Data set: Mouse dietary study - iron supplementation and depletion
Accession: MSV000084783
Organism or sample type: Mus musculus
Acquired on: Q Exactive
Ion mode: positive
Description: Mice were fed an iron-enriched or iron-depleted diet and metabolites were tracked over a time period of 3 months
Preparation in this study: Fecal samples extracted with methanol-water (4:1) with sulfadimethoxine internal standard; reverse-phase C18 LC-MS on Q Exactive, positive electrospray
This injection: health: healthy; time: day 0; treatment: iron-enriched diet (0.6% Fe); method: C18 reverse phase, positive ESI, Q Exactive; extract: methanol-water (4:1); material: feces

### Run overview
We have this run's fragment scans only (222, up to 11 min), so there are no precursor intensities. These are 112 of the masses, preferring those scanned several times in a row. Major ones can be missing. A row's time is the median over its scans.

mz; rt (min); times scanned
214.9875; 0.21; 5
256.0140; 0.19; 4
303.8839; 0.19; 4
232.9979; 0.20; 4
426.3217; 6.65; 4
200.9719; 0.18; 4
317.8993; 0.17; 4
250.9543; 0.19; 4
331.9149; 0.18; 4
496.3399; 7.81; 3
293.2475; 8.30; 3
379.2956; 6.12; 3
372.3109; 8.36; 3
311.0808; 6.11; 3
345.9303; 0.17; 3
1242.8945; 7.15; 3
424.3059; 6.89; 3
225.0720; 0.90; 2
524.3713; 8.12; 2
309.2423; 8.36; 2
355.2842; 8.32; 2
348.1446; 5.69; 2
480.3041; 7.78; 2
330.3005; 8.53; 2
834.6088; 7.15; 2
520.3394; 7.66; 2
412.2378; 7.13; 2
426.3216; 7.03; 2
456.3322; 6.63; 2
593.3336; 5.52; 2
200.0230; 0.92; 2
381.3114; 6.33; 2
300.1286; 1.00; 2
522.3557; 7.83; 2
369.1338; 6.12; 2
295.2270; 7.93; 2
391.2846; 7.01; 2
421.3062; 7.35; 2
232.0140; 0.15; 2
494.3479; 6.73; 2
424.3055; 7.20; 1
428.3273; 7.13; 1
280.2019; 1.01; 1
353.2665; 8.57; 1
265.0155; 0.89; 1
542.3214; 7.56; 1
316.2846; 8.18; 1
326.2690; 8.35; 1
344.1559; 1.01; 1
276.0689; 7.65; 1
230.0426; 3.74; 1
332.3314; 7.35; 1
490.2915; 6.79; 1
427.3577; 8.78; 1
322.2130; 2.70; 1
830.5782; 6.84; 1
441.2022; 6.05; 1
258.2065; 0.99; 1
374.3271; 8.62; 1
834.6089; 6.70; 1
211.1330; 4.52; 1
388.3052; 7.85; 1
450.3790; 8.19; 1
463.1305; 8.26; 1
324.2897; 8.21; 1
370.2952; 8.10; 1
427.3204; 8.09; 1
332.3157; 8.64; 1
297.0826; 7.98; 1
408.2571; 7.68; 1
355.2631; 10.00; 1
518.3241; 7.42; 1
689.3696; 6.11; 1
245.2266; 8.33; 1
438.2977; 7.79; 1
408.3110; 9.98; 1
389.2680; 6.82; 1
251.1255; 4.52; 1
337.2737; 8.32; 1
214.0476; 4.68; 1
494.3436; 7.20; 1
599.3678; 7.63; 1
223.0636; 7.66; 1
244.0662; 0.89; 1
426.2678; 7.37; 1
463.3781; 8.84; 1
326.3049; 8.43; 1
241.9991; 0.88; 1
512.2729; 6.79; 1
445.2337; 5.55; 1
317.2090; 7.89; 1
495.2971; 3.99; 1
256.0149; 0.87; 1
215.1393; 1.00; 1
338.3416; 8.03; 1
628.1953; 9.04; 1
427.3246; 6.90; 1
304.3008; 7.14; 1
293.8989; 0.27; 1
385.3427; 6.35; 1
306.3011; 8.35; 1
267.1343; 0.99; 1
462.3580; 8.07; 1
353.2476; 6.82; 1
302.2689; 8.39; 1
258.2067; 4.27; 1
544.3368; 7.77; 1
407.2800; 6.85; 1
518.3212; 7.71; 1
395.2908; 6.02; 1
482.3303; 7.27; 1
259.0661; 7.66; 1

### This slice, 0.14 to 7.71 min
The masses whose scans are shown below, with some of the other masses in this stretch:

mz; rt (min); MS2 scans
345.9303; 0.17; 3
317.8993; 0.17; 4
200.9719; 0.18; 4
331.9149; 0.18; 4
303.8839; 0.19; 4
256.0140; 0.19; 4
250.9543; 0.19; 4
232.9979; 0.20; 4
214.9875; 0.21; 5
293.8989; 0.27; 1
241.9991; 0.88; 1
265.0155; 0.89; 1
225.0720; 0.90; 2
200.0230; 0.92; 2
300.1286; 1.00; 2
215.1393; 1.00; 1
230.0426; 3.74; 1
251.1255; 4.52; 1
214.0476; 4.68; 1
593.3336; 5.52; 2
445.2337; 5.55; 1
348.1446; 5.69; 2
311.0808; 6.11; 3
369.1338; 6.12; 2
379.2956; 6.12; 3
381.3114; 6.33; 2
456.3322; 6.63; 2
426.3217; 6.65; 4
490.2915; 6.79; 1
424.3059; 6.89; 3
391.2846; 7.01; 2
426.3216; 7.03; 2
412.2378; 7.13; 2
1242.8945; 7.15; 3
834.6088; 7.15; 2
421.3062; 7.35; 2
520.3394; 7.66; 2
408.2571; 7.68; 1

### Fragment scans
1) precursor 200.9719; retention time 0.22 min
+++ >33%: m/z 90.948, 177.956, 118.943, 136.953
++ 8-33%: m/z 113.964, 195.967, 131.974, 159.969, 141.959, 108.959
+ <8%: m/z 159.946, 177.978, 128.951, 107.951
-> Reads as inorganic or metal-containing ion.

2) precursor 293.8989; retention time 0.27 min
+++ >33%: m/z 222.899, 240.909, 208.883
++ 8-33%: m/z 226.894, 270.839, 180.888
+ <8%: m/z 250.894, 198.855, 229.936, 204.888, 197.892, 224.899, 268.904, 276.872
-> Reads as inorganic or metal-containing ion.

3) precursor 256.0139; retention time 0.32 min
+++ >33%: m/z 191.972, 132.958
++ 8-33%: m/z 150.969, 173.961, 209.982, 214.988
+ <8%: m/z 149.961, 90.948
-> Reads as inorganic or metal-containing ion.

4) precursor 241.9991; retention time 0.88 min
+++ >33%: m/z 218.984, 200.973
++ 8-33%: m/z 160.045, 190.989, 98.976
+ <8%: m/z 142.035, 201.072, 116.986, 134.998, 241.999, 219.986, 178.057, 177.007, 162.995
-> Reads as inorganic or metal-containing ion.

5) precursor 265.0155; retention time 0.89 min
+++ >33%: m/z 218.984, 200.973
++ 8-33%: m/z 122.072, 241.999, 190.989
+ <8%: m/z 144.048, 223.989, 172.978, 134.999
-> Reads as metal adduct ion.

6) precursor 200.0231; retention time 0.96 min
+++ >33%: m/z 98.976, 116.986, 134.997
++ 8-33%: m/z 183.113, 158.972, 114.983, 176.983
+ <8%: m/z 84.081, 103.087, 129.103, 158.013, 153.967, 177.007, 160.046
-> Reads as inorganic or metal-containing ion.

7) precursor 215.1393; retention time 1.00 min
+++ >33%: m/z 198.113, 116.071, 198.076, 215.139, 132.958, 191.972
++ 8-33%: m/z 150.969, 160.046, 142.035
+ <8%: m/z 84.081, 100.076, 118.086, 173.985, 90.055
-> C10H19N2O3+; most likely C10H18N2O3 as [M+H]+. No structure assigned.

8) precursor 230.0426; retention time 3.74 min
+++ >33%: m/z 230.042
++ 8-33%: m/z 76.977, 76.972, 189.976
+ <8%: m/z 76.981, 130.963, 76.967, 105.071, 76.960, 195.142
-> Reads as inorganic or metal-containing ion.

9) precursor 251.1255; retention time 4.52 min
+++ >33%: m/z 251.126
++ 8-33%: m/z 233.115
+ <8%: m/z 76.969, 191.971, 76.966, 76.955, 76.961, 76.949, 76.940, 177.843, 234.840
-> Best ion formula, uncertain: C12H20NaO4+.

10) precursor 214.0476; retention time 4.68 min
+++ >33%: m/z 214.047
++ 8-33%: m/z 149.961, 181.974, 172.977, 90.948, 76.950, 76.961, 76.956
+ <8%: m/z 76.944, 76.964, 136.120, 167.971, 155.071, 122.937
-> Best ion formula, uncertain: C10H9NNaO3+. This ion alone may not settle the call.

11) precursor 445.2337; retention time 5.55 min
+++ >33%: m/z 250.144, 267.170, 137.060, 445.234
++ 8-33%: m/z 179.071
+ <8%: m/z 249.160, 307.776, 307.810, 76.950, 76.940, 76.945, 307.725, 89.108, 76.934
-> Tentatively JBIR-94, COc1cc(CCC(=O)NCCCCNC(=O)CCc2ccc(O)c(OC)c2)ccc1O (C24H32N2O6, [M+H]+).
Fragment ions: 137.060 C8H9O2+ | 179.071 C10H11O3+ | 249.160 C14H21N2O2+ (loss of C10H12O4) | 250.144 C14H20NO3+ (loss of C10H13NO3) | 267.170 C14H23N2O3+ (loss of C10H10O3) | 445.234 C24H33N2O6+ (precursor)
Possible structures for C24H32N2O6 [M+H]+ (probability): 66% JBIR-94, COc1cc(CCC(=O)NCCCCNC(=O)CCc2ccc(O)c(OC)c2)ccc1O | 34% none of these

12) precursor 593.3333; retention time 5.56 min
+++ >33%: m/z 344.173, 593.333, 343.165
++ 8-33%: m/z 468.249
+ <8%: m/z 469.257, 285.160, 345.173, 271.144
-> C33H45N4O6+; most likely C33H44N4O6 as [M+H]+. No structure assigned. Likely class: Tetrapyrroles and derivatives.
Fragment ions: 285.160 C17H21N2O2+ | 343.165 C19H23N2O4+ | 344.173 C19H24N2O4+• | 468.249 C26H34N3O5+ (loss of C7H11NO) | 593.333 C33H45N4O6+ (precursor)
Possible structures for C33H44N4O6 [M+H]+ (probability): 16% CCC1=C(C)C(Cc2[nH]c(C=C3N=C(CC4NC(=O)C(C)C4CC)C(C)=C3CCC(=O)O)c(CCC(=O)O)c2C)NC1=O (in silico) | 84% none of these

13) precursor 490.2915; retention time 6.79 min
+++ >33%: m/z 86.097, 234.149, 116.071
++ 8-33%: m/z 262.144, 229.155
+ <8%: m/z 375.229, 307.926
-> C26H40N3O6+; most likely C26H39N3O6 as [M+H]+. No structure assigned. Likely class: Carboxylic acids and derivatives.
Fragment ions: 86.097 C5H12N+ | 116.071 C5H10NO2+ | 229.155 C11H21N2O3+ | 234.149 C14H20NO2+ | 262.144 C15H20NO3+ | 375.229 C21H31N2O4+ (loss of C5H9NO2)

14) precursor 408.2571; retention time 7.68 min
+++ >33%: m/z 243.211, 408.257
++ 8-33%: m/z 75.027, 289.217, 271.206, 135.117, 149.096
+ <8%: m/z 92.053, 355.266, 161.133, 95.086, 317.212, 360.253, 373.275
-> Best ion formula, uncertain: C23H38NO3S+.
Fragment ions: 75.027 C3H7S+ | 92.053 C3H10NS+ | 95.086 C7H11+ | 135.117 C10H15+ | 149.096 C10H13O+ | 161.133 C12H17+ | 243.211 C18H27+ (loss of C5H11NO3S) | 271.206 C19H27O+ (loss of C4H11NO2S) | 289.217 C19H29O2+ (loss of C4H9NOS) | 317.212 C20H29O3+ (loss of C3H9NS) | 360.253 C22H34NO3+ (loss of CH4S) | 408.257 C23H38NO3S+ (precursor)

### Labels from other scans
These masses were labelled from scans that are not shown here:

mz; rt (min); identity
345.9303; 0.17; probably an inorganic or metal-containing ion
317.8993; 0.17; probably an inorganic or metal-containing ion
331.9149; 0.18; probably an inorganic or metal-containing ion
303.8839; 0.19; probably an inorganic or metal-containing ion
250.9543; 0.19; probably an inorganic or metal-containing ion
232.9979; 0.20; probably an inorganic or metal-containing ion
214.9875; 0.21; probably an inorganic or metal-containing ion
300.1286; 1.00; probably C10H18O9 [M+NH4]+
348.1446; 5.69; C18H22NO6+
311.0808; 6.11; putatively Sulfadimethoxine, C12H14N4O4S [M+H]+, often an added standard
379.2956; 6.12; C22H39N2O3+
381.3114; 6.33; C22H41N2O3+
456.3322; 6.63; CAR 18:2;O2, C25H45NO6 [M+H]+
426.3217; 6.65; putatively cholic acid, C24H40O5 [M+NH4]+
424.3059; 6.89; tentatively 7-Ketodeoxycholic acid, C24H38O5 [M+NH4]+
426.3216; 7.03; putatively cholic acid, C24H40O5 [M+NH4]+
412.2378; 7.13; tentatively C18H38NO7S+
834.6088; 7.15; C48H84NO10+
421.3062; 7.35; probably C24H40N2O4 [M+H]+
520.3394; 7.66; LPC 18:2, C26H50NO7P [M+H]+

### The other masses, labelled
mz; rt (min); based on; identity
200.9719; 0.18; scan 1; probably an inorganic or metal-containing ion
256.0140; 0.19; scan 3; probably an inorganic or metal-containing ion
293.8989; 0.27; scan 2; probably an inorganic or metal-containing ion
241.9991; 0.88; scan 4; probably an inorganic or metal-containing ion
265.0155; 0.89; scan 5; probably a metal adduct ion
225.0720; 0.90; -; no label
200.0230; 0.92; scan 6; probably an inorganic or metal-containing ion
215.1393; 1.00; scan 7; probably C10H18N2O3 [M+H]+
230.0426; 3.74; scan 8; probably an inorganic or metal-containing ion
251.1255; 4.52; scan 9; tentatively C12H20NaO4+
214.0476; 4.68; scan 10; tentatively C10H9NNaO3+
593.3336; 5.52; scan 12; probably C33H44N4O6 [M+H]+
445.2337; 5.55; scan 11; tentatively JBIR-94, C24H32N2O6 [M+H]+
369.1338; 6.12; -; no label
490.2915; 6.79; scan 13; probably C26H39N3O6 [M+H]+
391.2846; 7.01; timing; probably [M+H-H2O]+ of the molecule that gives 426.3216 (putatively cholic acid)
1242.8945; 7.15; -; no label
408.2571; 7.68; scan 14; tentatively C23H38NO3S+

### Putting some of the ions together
- At 7.03 min, 2 masses probably come from one molecule, putatively cholic acid (C24H40O5): 426.3216 [M+NH4]+ and 391.2846 [M+H-H2O]+.